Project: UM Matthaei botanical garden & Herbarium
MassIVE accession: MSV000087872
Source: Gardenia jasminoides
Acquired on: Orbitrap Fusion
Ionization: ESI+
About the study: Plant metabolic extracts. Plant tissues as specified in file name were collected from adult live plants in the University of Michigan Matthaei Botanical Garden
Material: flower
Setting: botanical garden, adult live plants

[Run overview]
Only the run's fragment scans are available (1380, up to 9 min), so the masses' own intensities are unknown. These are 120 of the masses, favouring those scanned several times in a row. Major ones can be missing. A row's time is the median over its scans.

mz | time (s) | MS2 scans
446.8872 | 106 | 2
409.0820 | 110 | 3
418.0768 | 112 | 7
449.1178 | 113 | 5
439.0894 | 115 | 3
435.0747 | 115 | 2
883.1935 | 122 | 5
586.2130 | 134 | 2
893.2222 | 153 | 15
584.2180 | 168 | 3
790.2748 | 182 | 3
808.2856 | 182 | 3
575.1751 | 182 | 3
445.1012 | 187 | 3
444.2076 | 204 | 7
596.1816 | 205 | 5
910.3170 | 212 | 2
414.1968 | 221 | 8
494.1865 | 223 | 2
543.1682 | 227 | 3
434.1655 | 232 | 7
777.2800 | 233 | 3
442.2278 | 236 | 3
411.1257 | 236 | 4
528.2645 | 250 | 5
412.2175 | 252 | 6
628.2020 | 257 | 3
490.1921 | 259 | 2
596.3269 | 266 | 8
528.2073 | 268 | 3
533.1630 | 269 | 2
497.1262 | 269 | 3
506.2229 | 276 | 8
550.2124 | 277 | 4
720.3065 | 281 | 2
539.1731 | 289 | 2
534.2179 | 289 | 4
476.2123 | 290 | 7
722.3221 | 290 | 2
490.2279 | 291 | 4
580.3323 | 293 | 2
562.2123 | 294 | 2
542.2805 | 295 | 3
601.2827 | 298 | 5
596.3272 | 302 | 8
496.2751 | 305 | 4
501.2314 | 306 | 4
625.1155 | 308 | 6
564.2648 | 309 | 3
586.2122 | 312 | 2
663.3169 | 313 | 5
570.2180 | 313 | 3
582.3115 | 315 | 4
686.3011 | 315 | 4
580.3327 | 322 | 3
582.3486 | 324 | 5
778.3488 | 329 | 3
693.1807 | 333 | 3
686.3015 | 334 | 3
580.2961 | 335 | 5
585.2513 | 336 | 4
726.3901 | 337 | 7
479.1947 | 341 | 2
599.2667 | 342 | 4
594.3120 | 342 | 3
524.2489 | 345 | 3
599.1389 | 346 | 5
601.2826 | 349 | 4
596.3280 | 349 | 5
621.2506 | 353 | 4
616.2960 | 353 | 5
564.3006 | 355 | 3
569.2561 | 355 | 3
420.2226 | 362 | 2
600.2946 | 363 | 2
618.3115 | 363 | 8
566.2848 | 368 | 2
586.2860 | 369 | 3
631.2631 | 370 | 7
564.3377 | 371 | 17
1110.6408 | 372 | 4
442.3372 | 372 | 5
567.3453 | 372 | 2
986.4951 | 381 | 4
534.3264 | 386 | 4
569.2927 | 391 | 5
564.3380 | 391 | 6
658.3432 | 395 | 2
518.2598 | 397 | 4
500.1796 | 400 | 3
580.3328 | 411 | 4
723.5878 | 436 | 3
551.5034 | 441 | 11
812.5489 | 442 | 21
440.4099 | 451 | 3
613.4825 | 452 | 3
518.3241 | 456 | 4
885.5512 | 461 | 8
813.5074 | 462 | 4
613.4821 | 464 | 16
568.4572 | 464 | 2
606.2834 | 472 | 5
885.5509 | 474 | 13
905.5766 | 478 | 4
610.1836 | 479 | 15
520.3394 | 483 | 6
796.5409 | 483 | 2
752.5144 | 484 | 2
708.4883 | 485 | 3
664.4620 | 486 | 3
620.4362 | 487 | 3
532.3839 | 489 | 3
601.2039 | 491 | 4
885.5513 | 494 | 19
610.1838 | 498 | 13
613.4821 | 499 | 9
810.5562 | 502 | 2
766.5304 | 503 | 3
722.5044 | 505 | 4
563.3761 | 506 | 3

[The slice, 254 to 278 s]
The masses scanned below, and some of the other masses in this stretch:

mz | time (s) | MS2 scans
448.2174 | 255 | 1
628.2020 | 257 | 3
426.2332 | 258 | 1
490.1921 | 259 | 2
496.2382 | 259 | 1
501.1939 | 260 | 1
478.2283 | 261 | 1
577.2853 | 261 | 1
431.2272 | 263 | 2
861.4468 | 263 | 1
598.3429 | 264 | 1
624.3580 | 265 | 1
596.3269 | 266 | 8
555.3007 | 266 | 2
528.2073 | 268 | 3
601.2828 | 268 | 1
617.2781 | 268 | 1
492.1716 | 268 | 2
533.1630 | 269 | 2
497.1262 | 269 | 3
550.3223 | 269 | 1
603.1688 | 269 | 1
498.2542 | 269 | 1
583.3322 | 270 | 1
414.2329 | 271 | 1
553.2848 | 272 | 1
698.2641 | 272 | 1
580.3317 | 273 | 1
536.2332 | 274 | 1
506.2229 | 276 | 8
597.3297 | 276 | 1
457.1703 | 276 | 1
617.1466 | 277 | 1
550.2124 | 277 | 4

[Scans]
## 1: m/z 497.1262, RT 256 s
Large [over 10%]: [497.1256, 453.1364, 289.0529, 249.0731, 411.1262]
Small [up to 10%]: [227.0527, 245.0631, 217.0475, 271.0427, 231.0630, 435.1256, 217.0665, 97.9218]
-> Ion C20H26NaO13+, likely [M+Na]+ of C20H26O13; structure open. Confidence 0.93.
Peak assignments:
- 217.0475 C10H10NaO4+
- 227.0527 C8H12NaO6+
- 231.0630 C11H12NaO4+
- 245.0631 C8H14NaO7+
- 249.0731 C11H14NaO5+
- 271.0427 C9H12NaO8+
- 289.0529 C9H14NaO9+
- 411.1262 C17H24NaO10+ (C3H2O3 lost)
- 435.1256 C19H24NaO10+ (CH2O3 lost)
- 453.1364 C19H26NaO11+ (CO2 lost)
- 497.1256 C20H26NaO13+ (precursor)

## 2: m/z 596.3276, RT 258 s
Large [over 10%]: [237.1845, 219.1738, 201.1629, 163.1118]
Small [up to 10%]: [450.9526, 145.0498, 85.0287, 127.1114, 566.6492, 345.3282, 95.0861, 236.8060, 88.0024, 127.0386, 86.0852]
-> Ion C27H50NO13+, likely [M+NH4]+ of C27H46O13; structure open. Confidence 0.94.
Peak assignments:
- 85.0287 C4H5O2+
- 95.0861 C7H11+
- 127.0386 C6H7O3+
- 127.1114 C8H15O+
- 145.0498 C6H9O4+
- 163.1118 C11H15O+
- 201.1629 C15H21+
- 219.1738 C15H23O+
- 237.1845 C15H25O2+

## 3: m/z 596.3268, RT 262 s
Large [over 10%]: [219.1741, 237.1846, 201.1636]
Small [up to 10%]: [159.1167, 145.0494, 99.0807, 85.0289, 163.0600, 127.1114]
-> Ion C27H50NO13+, likely [M+NH4]+ of C27H46O13; structure open. Confidence 0.98.
Peak assignments:
- 85.0289 C4H5O2+
- 99.0807 C6H11O+
- 127.1114 C8H15O+
- 145.0494 C6H9O4+
- 159.1167 C12H15+
- 163.0600 C6H11O5+
- 201.1636 C15H21+
- 219.1741 C15H23O+
- 237.1846 C15H25O2+

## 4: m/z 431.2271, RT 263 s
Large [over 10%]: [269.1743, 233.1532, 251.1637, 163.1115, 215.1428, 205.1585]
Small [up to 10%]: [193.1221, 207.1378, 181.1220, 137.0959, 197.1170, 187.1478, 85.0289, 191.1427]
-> Ion C21H35O9+, likely [M+H]+ of C21H34O9; structure open. Confidence 0.93. Class: Prenol lipids.
Peak assignments:
- 85.0289 C4H5O2+
- 137.0959 C9H13O+
- 163.1115 C11H15O+
- 181.1220 C11H17O2+
- 187.1478 C14H19+
- 191.1427 C13H19O+
- 193.1221 C12H17O2+
- 197.1170 C11H17O3+
- 205.1585 C14H21O+
- 207.1378 C13H19O2+
- 215.1428 C15H19O+
- 233.1532 C15H21O2+
- 251.1637 C15H23O3+
- 269.1743 C15H25O4+
Ranked candidates for C21H34O9 [M+H]+:
- 8% CC1=C2CC(=O)C(C)C2CC(O)(C(C)(C)O)C(OC2OC(CO)C(O)C(O)C2O)C1
- 4% CC1=C2CC(O)(C(C)(C)O)C(OC3OC(CO)C(O)C(O)C3O)CCC2C(C)C1=O
- 88% something else

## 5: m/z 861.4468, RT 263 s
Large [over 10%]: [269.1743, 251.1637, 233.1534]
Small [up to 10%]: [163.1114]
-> Appears at about the same time as scan 4, and the two masses fit one molecule, C21H34O9, as [M+H]+ there and [2M+H]+ here. So this ion is probably C42H69O18+.
Peak assignments:
- 163.1114 C11H15O+
- 233.1534 C15H21O2+
- 251.1637 C15H23O3+
- 269.1743 C15H25O4+

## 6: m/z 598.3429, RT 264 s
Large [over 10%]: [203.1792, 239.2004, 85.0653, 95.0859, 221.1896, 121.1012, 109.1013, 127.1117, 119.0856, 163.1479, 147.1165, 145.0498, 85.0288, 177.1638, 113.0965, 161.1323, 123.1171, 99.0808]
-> Ion C27H52NO13+, likely [M+NH4]+ of C27H48O13; structure open. Confidence 0.94.
Peak assignments:
- 85.0288 C4H5O2+
- 85.0653 C5H9O+
- 95.0859 C7H11+
- 99.0808 C6H11O+
- 109.1013 C8H13+
- 113.0965 C7H13O+
- 119.0856 C9H11+
- 121.1012 C9H13+
- 123.1171 C9H15+
- 127.1117 C8H15O+
- 145.0498 C6H9O4+
- 147.1165 C11H15+
- 161.1323 C12H17+
- 163.1479 C12H19+
- 177.1638 C13H21+
- 203.1792 C15H23+
- 221.1896 C15H25O+
- 239.2004 C15H27O2+

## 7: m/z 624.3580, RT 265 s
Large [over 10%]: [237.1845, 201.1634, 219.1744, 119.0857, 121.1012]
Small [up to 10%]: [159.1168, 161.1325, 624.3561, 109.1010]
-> Best ion formula, uncertain: C29H54NO13+. A better scan would help confirm this. Confidence 0.89.
Peak assignments:
- 109.1010 C8H13+
- 119.0857 C9H11+
- 121.1012 C9H13+
- 159.1168 C12H15+
- 161.1325 C12H17+
- 201.1634 C15H21+
- 219.1744 C15H23O+
- 237.1845 C15H25O2+
- 624.3561 C29H54NO13+ (precursor)

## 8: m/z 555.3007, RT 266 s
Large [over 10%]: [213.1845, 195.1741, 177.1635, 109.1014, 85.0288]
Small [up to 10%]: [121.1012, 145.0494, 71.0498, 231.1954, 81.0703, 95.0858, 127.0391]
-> The ion is C25H47O13+. Confidence 1.00. Class: Prenol lipids.
Peak assignments:
- 71.0498 C4H7O+
- 81.0703 C6H9+
- 85.0288 C4H5O2+
- 95.0858 C7H11+
- 109.1014 C8H13+
- 121.1012 C9H13+
- 127.0391 C6H7O3+
- 145.0494 C6H9O4+
- 177.1635 C13H21+
- 195.1741 C13H23O+
- 213.1845 C13H25O2+
- 231.1954 C13H27O3+

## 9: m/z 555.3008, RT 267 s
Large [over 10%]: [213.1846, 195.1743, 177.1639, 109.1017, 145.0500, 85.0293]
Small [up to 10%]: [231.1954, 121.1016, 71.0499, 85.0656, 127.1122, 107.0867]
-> Ion C25H47O13+, likely [M+H]+ of C25H46O13; structure open. Confidence 0.95.
Peak assignments:
- 71.0499 C4H7O+
- 85.0293 C4H5O2+
- 85.0656 C5H9O+
- 109.1017 C8H13+
- 121.1016 C9H13+
- 127.1122 C8H15O+
- 145.0500 C6H9O4+
- 177.1639 C13H21+
- 195.1743 C13H23O+
- 213.1846 C13H25O2+
- 231.1954 C13H27O3+

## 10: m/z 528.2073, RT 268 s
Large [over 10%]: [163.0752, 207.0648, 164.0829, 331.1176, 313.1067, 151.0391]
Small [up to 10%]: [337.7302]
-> Ion C24H34NO12+, likely [M+NH4]+ of C24H30O12; structure open. Confidence 0.99.
Peak assignments:
- 151.0391 C8H7O3+
- 163.0752 C10H11O2+
- 164.0829 C10H12O2+•
- 207.0648 C11H11O4+
- 331.1176 C18H19O6+

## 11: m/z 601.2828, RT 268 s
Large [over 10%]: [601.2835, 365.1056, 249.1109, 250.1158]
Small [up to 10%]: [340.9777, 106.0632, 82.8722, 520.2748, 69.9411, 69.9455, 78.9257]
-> Elutes with scan 2, and the two masses fit one molecule, C27H46O13, as [M+NH4]+ there and [M+Na]+ here. So this ion is probably C27H46NaO13+.

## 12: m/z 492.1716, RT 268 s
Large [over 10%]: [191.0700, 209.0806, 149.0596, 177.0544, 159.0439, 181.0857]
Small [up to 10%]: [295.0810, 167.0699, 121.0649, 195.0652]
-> This mass peaks at the same time as that of scan 1, and the two masses fit one molecule, C20H26O13, as [M+Na]+ there and [M+NH4]+ here. So this ion is probably C20H30NO13+.
Peak assignments:
- 121.0649 C8H9O+
- 149.0596 C9H9O2+
- 159.0439 C10H7O2+
- 167.0699 C9H11O3+
- 177.0544 C10H9O3+
- 181.0857 C10H13O3+
- 191.0700 C11H11O3+
- 195.0652 C10H11O4+
- 209.0806 C11H13O4+
- 295.0810 C14H15O7+

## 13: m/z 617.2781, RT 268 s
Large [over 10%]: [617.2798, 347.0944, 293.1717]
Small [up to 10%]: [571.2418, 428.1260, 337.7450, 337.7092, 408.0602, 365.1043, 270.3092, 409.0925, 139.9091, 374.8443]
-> Best ion formula, uncertain: C27H46NaO14+. Confidence 0.81.
Peak assignments:
- 293.1717 C15H26NaO4+
- 347.0944 C12H20NaO10+
- 365.1043 C12H22NaO11+
- 617.2798 C27H46NaO14+ (precursor)

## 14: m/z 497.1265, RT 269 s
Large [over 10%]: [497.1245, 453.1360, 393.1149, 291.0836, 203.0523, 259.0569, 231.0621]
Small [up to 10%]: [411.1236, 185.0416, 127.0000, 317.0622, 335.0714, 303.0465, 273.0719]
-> Ion C20H26NaO13+, likely [M+Na]+ of C20H26O13; structure open. Confidence 0.96.
Peak assignments:
- 127.0000 C3H4NaO4+
- 185.0416 C6H10NaO5+
- 203.0523 C6H12NaO6+
- 231.0621 C11H12NaO4+
- 259.0569 C12H12NaO5+
- 291.0836 C13H16NaO6+
- 317.0622 C14H14NaO7+
- 393.1149 C17H22NaO9+
- 453.1360 C19H26NaO11+ (CO2 lost)
- 497.1245 C20H26NaO13+ (precursor)

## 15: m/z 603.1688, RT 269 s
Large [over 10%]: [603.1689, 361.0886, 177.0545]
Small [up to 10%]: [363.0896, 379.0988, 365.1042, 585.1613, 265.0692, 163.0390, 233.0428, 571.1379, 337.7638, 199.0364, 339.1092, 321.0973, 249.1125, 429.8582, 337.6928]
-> [M+Na]+ of C27H32O14; a weak lead is COC(=O)C1=COC(OC2OC(COC(=O)C=Cc3ccc(O)c(OC)c3)C(O)C(O)C2O)C2C(CO)=CC(O)C12 or something close to it. Confidence 0.51.
Peak assignments:
- 163.0390 C9H7O3+
- 177.0545 C10H9O3+
- 199.0364 C10H8NaO3+
- 233.0428 C10H10NaO5+
- 249.1125 C14H17O4+
- 265.0692 C11H14NaO6+
- 321.0973 C16H17O7+
- 361.0886 C16H18NaO8+
- 363.0896 C12H20NaO11+
- 379.0988 C16H20NaO9+
- 603.1689 C27H32NaO14+ (precursor)
Ranked candidates for C27H32O14 [M+Na]+:
- 5% COC(=O)C1=COC(OC2OC(CO)C(O)C(O)C2OC(=O)C=Cc2ccc(OC)c(O)c2)C2C(CO)=CC(O)C12 (in silico)
- 5% COC(=O)C1=COC(OC2OC(COC(=O)C=Cc3ccc(O)c(OC)c3)C(O)C(O)C2O)C2C(CO)=CC(O)C12
- 3% COC(=O)C1=COC(OC2OC(CO)C(O)C(O)C2OC(=O)C=Cc2ccc(O)c(OC)c2)C2C(CO)=CC(O)C12 (in silico)
- 87% something else

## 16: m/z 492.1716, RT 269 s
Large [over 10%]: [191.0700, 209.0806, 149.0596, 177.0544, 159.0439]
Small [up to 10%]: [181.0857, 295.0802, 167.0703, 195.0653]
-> This mass peaks at the same time as that of scan 1, and together they fit one molecule, C20H26O13, as [M+Na]+ there and [M+NH4]+ here. That would make the ion C20H30NO13+.
Peak assignments:
- 149.0596 C9H9O2+
- 159.0439 C10H7O2+
- 167.0703 C9H11O3+
- 177.0544 C10H9O3+
- 181.0857 C10H13O3+
- 191.0700 C11H11O3+
- 195.0653 C10H11O4+
- 209.0806 C11H13O4+
- 295.0802 C14H15O7+

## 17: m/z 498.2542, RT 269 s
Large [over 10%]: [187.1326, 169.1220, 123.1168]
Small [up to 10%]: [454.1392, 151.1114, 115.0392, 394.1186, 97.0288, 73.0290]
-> Ion C21H40NO12+, likely [M+NH4]+ of C21H36O12; structure open. Confidence 0.98.
Peak assignments:
- 73.0290 C3H5O2+
- 97.0288 C5H5O2+
- 115.0392 C5H7O3+
- 123.1168 C9H15+
- 151.1114 C10H15O+
- 169.1220 C10H17O2+
- 187.1326 C10H19O3+

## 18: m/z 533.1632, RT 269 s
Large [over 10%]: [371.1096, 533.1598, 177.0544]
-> Appears at about the same time as scan 10, and together they fit one molecule, C24H30O12, as [M+NH4]+ there and [M+Na]+ here. That would make the ion C24H30NaO12+.
Peak assignments:
- 177.0544 C10H9O3+
- 371.1096 C18H20NaO7+
- 533.1598 C24H30NaO12+ (precursor)

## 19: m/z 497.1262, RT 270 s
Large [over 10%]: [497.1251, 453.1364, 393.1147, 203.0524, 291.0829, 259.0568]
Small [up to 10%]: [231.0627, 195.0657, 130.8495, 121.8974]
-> Ion C20H26NaO13+, likely [M+Na]+ of C20H26O13; structure open. Confidence 0.96.
Peak assignments:
- 195.0657 C10H11O4+
- 203.0524 C6H12NaO6+
- 231.0627 C11H12NaO4+
- 259.0568 C12H12NaO5+
- 291.0829 C13H16NaO6+
- 393.1147 C17H22NaO9+
- 453.1364 C19H26NaO11+ (CO2 lost)
- 497.1251 C20H26NaO13+ (precursor)

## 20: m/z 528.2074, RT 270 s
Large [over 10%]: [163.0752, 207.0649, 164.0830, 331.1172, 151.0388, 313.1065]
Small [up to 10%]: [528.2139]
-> Ion C24H34NO12+, likely [M+NH4]+ of C24H30O12; structure open. Confidence 0.99.
Peak assignments:
- 151.0388 C8H7O3+
- 163.0752 C10H11O2+
- 164.0830 C10H12O2+•
- 207.0649 C11H11O4+
- 331.1172 C18H19O6+
- 528.2139 C24H34NO12+ (precursor)

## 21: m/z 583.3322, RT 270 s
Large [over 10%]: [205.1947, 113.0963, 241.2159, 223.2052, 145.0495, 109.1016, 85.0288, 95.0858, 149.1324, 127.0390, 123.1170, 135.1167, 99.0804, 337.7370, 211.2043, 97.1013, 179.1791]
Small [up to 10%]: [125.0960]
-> Ion C27H51O13+, likely [M+H]+ of C27H50O13; structure open. Confidence 0.92.
Peak assignments:
- 85.0288 C4H5O2+
- 95.0858 C7H11+
- 97.1013 C7H13+
- 99.0804 C6H11O+
- 109.1016 C8H13+
- 113.0963 C7H13O+
- 123.1170 C9H15+
- 125.0960 C8H13O+
- 127.0390 C6H7O3+
- 135.1167 C10H15+
- 145.0495 C6H9O4+
- 149.1324 C11H17+
- 179.1791 C13H23+
- 205.1947 C15H25+
- 223.2052 C15H27O+
- 241.2159 C15H29O2+

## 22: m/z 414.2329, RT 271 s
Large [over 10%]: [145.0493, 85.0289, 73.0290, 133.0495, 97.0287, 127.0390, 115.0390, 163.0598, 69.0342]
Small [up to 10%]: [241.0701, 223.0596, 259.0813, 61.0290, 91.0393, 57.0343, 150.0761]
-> [M+NH4]+ of C17H32O10; a weak lead is hexyl 6-O-pentopyranosylhexopyranoside, CCCCCCOC1OC(COC2OCC(O)C(O)C2O)C(O)C(O)C1O or something close to it. Confidence 0.53.
Peak assignments:
- 57.0343 C3H5O+
- 61.0290 C2H5O2+
- 69.0342 C4H5O+
- 73.0290 C3H5O2+
- 85.0289 C4H5O2+
- 91.0393 C3H7O3+
- 97.0287 C5H5O2+
- 115.0390 C5H7O3+
- 127.0390 C6H7O3+
- 133.0495 C5H9O4+
- 145.0493 C6H9O4+
- 150.0761 C5H12NO4+
- 163.0598 C6H11O5+
- 223.0596 C11H11O5+
Ranked candidates for C17H32O10 [M+NH4]+:
- 42% hexyl 6-O-pentopyranosylhexopyranoside, CCCCCCOC1OC(COC2OCC(O)C(O)C2O)C(O)C(O)C1O
- 9% 1-Hexanol arabinosylglucoside, CCCCCCOC1OC(COC2OC(CO)C(O)C2O)C(O)C(O)C1O
- 49% something else

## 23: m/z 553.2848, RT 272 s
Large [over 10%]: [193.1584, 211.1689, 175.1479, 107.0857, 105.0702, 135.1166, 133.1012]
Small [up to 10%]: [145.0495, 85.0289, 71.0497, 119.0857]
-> The ion is C25H45O13+. Confidence 0.98.
Peak assignments:
- 71.0497 C4H7O+
- 85.0289 C4H5O2+
- 105.0702 C8H9+
- 107.0857 C8H11+
- 119.0857 C9H11+
- 133.1012 C10H13+
- 135.1166 C10H15+
- 145.0495 C6H9O4+
- 175.1479 C13H19+
- 193.1584 C13H21O+
- 211.1689 C13H23O2+

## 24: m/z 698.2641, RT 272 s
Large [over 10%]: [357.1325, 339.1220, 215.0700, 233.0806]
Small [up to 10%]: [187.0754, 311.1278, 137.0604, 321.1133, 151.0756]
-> Best ion formula, uncertain: C32H44NO16+. Confidence 0.64.
Peak assignments:
- 137.0604 C8H9O2+
- 151.0756 C9H11O2+
- 187.0754 C12H11O2+
- 215.0700 C13H11O3+
- 233.0806 C13H13O4+
- 311.1278 C19H19O4+
- 339.1220 C20H19O5+
- 357.1325 C20H21O6+

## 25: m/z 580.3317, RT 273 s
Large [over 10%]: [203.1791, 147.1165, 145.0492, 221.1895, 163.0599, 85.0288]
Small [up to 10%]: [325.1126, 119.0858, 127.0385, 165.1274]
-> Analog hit: Lyciumoside I | C=CC(C)(CCC=C(C)CCC=C(C)CCC=C(C)COC1OC(CO)C(O)C(O)C1O)OC1OC(CO)C(O)C(O)C1O | [M+NH4]+ | delta -68.0626 | -C5H8. Formula C27H46O12, [M+NH4]+. The formula is firmer than the structure.
Peak assignments:
- 119.0858 C9H11+
- 145.0492 C6H9O4+
- 147.1165 C11H15+
- 163.0599 C6H11O5+
- 203.1791 C15H23+
- 221.1895 C15H25O+
- 325.1126 C12H21O10+

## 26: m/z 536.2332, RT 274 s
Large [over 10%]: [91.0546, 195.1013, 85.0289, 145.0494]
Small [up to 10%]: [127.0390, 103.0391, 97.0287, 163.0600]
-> The ion is C23H38NO13+. Confidence 0.91.
Peak assignments:
- 85.0289 C4H5O2+
- 91.0546 C7H7+
- 97.0287 C5H5O2+
- 103.0391 C4H7O3+
- 127.0390 C6H7O3+
- 145.0494 C6H9O4+
- 163.0600 C6H11O5+
- 195.1013 C11H15O3+

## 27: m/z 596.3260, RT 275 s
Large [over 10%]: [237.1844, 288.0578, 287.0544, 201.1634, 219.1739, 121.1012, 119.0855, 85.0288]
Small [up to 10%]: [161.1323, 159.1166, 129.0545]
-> Ion C27H50NO13+, likely [M+NH4]+ of C27H46O13; structure open. Confidence 0.99.
Peak assignments:
- 85.0288 C4H5O2+
- 119.0855 C9H11+
- 121.1012 C9H13+
- 129.0545 C6H9O3+
- 159.1166 C12H15+
- 161.1323 C12H17+
- 201.1634 C15H21+
- 219.1739 C15H23O+
- 237.1844 C15H25O2+
- 287.0544 C15H11O6+

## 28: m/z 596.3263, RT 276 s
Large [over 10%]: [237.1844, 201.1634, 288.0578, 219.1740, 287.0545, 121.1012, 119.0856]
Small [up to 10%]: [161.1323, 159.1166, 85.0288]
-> Ion C27H50NO13+, likely [M+NH4]+ of C27H46O13; structure open. Confidence 0.99.
Peak assignments:
- 85.0288 C4H5O2+
- 119.0856 C9H11+
- 121.1012 C9H13+
- 159.1166 C12H15+
- 161.1323 C12H17+
- 201.1634 C15H21+
- 219.1740 C15H23O+
- 237.1844 C15H25O2+
- 287.0545 C15H11O6+

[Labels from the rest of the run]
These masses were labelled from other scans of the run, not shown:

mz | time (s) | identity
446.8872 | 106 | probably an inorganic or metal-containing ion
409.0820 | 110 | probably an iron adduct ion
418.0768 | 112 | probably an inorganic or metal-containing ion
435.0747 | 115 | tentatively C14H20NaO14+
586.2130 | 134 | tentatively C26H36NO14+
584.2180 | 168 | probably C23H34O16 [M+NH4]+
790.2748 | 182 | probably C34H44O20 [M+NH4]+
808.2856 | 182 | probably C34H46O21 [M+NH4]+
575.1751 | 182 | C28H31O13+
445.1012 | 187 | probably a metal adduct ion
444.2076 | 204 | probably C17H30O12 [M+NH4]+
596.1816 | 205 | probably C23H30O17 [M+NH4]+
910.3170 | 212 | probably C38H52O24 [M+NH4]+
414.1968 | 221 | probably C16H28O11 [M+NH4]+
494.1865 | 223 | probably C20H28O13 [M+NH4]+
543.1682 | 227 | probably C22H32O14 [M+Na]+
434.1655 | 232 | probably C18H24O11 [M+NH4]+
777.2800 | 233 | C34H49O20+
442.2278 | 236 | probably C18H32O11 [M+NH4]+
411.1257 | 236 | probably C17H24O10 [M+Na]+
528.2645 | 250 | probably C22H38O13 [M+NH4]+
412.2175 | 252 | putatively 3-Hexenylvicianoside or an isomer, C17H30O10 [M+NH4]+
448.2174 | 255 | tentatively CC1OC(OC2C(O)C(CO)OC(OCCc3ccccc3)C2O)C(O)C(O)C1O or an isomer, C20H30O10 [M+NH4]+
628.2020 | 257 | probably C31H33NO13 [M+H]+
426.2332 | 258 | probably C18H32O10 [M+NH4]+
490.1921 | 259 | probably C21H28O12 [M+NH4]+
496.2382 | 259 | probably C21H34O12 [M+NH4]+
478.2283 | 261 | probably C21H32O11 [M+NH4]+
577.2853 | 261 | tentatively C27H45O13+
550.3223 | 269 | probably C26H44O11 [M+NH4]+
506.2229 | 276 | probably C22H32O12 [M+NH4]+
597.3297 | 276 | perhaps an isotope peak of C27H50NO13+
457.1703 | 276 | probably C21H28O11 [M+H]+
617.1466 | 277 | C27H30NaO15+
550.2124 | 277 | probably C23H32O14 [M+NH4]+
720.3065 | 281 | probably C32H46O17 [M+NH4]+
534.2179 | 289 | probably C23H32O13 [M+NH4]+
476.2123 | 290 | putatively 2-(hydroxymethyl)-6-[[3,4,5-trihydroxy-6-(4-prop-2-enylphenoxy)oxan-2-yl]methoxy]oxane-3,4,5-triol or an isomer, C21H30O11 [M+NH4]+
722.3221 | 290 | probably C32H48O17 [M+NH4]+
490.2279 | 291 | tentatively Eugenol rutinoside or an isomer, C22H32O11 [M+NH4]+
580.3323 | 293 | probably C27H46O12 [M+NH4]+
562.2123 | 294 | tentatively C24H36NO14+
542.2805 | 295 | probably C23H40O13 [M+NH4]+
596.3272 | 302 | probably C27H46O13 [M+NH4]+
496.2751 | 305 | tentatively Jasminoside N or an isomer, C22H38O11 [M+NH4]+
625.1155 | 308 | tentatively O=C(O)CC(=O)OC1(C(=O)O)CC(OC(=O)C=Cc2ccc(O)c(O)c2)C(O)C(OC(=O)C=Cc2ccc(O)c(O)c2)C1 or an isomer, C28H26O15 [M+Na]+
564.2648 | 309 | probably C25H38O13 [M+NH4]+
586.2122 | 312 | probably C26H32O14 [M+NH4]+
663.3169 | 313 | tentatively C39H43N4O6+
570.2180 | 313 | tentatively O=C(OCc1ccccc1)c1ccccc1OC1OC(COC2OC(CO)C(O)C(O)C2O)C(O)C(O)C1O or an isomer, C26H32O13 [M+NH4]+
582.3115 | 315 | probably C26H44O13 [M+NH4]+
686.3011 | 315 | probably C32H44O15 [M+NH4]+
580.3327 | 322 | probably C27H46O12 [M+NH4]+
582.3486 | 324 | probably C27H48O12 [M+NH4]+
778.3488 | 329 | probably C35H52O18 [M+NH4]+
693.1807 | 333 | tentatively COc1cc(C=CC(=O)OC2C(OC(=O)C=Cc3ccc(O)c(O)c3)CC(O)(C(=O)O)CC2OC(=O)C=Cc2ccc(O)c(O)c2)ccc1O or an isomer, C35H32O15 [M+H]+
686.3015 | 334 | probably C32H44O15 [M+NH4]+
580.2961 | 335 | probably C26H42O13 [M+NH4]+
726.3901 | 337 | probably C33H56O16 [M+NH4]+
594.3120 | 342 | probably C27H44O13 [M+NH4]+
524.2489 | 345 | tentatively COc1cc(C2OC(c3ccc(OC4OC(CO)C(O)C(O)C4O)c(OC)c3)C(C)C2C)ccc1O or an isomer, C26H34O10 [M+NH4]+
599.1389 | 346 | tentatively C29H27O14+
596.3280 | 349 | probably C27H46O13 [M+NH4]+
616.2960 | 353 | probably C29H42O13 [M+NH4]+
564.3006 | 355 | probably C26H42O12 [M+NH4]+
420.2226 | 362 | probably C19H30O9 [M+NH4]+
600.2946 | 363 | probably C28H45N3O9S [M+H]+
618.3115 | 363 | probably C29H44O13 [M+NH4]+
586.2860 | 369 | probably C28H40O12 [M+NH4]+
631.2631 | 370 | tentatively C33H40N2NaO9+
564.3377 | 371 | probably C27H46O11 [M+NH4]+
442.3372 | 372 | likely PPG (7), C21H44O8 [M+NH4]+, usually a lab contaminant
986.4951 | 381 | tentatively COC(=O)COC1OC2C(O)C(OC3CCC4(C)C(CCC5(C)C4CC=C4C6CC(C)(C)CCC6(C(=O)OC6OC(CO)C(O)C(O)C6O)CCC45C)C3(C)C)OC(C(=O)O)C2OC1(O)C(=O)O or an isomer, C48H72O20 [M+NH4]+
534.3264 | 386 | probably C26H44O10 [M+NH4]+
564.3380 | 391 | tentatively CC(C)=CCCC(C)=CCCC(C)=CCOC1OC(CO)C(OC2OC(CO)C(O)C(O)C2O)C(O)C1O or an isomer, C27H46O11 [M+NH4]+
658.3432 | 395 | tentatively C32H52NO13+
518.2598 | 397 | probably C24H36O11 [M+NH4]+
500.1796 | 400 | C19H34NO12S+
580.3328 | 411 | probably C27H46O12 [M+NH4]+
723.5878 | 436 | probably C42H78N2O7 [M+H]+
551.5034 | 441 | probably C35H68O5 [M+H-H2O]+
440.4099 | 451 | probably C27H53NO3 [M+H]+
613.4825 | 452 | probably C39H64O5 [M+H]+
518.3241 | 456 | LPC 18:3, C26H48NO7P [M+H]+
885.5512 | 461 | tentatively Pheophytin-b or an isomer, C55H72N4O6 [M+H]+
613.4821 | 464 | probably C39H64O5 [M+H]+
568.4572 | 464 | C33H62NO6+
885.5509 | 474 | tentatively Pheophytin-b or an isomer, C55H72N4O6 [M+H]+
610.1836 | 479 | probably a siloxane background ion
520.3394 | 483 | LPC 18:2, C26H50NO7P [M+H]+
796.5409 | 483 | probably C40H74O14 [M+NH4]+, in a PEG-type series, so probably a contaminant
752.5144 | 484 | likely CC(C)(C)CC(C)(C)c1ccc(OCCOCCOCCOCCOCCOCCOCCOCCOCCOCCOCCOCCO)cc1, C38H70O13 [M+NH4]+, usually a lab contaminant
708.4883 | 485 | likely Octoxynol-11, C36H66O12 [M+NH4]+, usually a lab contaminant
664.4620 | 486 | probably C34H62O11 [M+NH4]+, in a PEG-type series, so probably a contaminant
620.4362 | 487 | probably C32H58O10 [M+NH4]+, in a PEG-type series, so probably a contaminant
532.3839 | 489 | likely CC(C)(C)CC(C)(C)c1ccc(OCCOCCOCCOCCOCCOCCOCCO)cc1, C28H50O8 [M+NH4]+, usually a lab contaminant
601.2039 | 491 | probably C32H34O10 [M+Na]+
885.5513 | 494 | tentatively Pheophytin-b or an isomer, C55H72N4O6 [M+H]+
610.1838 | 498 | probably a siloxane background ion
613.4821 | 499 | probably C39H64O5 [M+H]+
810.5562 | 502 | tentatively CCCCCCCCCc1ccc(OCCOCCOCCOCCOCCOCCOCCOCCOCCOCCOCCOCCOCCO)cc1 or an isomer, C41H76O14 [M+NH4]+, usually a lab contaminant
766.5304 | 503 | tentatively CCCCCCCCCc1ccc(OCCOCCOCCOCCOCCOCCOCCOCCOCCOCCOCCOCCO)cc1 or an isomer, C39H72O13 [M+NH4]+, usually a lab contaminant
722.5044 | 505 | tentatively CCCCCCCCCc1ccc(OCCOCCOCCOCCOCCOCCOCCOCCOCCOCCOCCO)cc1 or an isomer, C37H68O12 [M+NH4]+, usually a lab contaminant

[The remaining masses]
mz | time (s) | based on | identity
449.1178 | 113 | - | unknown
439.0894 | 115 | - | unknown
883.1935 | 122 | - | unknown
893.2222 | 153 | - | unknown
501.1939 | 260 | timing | probably [M+Na]+ of the molecule that gives 496.2382 (C21H34O12)
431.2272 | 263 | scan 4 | probably C21H34O9 [M+H]+
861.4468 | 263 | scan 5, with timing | probably [2M+H]+ of the molecule that gives 431.2272 (C21H34O9)
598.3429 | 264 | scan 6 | probably C27H48O13 [M+NH4]+
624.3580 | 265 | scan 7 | tentatively C29H54NO13+
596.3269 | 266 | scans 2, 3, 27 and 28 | probably C27H46O13 [M+NH4]+
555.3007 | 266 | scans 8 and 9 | probably C25H46O13 [M+H]+
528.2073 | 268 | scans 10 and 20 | probably C24H30O12 [M+NH4]+
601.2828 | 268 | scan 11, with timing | probably [M+Na]+ of the molecule that gives 596.3269 (C27H46O13)
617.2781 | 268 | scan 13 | tentatively C27H46NaO14+
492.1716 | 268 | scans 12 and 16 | probably C20H26O13 [M+NH4]+
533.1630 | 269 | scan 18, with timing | probably [M+Na]+ of the molecule that gives 528.2073 (C24H30O12)
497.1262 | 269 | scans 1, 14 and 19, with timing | probably [M+Na]+ of the molecule that gives 492.1716 (C20H26O13)
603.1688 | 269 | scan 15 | tentatively COC(=O)C1=COC(OC2OC(COC(=O)C=Cc3ccc(O)c(OC)c3)C(O)C(O)C2O)C2C(CO)=CC(O)C12 or an isomer, C27H32O14 [M+Na]+
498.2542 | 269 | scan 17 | probably C21H36O12 [M+NH4]+
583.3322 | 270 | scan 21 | probably C27H50O13 [M+H]+
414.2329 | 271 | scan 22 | tentatively hexyl 6-O-pentopyranosylhexopyranoside or an isomer, C17H32O10 [M+NH4]+
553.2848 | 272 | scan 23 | C25H45O13+
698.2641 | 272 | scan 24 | tentatively C32H44NO16+
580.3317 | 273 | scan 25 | probably C27H46O12 [M+NH4]+
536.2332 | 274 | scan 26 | C23H38NO13+
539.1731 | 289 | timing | probably [M+Na]+ of the molecule that gives 534.2179 (C23H32O13)
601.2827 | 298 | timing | probably [M+Na]+ of the molecule that gives 596.3272 (C27H46O13)
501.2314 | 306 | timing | probably [M+Na]+ of the molecule that gives 496.2751 (tentatively Jasminoside N or an isomer)
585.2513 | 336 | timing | probably [M+Na]+ of the molecule that gives 580.2961 (C26H42O13)
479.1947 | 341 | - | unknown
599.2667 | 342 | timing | probably [M+Na]+ of the molecule that gives 594.3120 (C27H44O13)
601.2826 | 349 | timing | probably [M+Na]+ of the molecule that gives 596.3280 (C27H46O13)
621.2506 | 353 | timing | probably [M+Na]+ of the molecule that gives 616.2960 (C29H42O13)
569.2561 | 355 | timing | probably [M+Na]+ of the molecule that gives 564.3006 (C26H42O12)
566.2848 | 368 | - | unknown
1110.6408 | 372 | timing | probably [2M+NH4]+ of the molecule that gives 564.3377 (C27H46O11)
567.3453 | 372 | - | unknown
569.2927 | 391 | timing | probably [M+Na]+ of the molecule that gives 564.3380 (C27H46O11)
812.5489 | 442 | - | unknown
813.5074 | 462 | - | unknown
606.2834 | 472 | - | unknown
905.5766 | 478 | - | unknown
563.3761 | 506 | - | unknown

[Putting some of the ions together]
- At 259 s, 2 masses probably come from one molecule, C21H34O12: 496.2382 [M+NH4]+ and 501.1939 [M+Na]+.
- At 263 s, 2 masses probably come from one molecule, C21H34O9: 431.2272 [M+H]+ and 861.4468 [2M+H]+.
- At 266 s, 2 masses probably come from one molecule, C27H46O13: 596.3269 [M+NH4]+ and 601.2828 [M+Na]+.
- At 268 s, 2 masses probably come from one molecule, C24H30O12: 528.2073 [M+NH4]+ and 533.1630 [M+Na]+.
- At 268 s, 2 masses probably come from one molecule, C20H26O13: 492.1716 [M+NH4]+ and 497.1262 [M+Na]+.
- At 289 s, 2 masses probably come from one molecule, C23H32O13: 534.2179 [M+NH4]+ and 539.1731 [M+Na]+.
- At 302 s, 2 masses probably come from one molecule, C27H46O13: 596.3272 [M+NH4]+ and 601.2827 [M+Na]+.
- At 305 s, 2 masses probably come from one molecule, tentatively Jasminoside N or an isomer (C22H38O11): 496.2751 [M+NH4]+ and 501.2314 [M+Na]+.
- At 335 s, 2 masses probably come from one molecule, C26H42O13: 580.2961 [M+NH4]+ and 585.2513 [M+Na]+.
- At 342 s, 2 masses probably come from one molecule, C27H44O13: 594.3120 [M+NH4]+ and 599.2667 [M+Na]+.
- At 349 s, 2 masses probably come from one molecule, C27H46O13: 596.3280 [M+NH4]+ and 601.2826 [M+Na]+.
- At 353 s, 2 masses probably come from one molecule, C29H42O13: 616.2960 [M+NH4]+ and 621.2506 [M+Na]+.
- At 355 s, 2 masses probably come from one molecule, C26H42O12: 564.3006 [M+NH4]+ and 569.2561 [M+Na]+.
- At 371 s, 2 masses probably come from one molecule, C27H46O11: 564.3377 [M+NH4]+ and 1110.6408 [2M+NH4]+.
- At 391 s, 2 masses probably come from one molecule, tentatively CC(C)=CCCC(C)=CCCC(C)=CCOC1OC(CO)C(OC2OC(CO)C(O)C(O)C2O)C(O)C1O or an isomer (C27H46O11): 564.3380 [M+NH4]+ and 569.2927 [M+Na]+.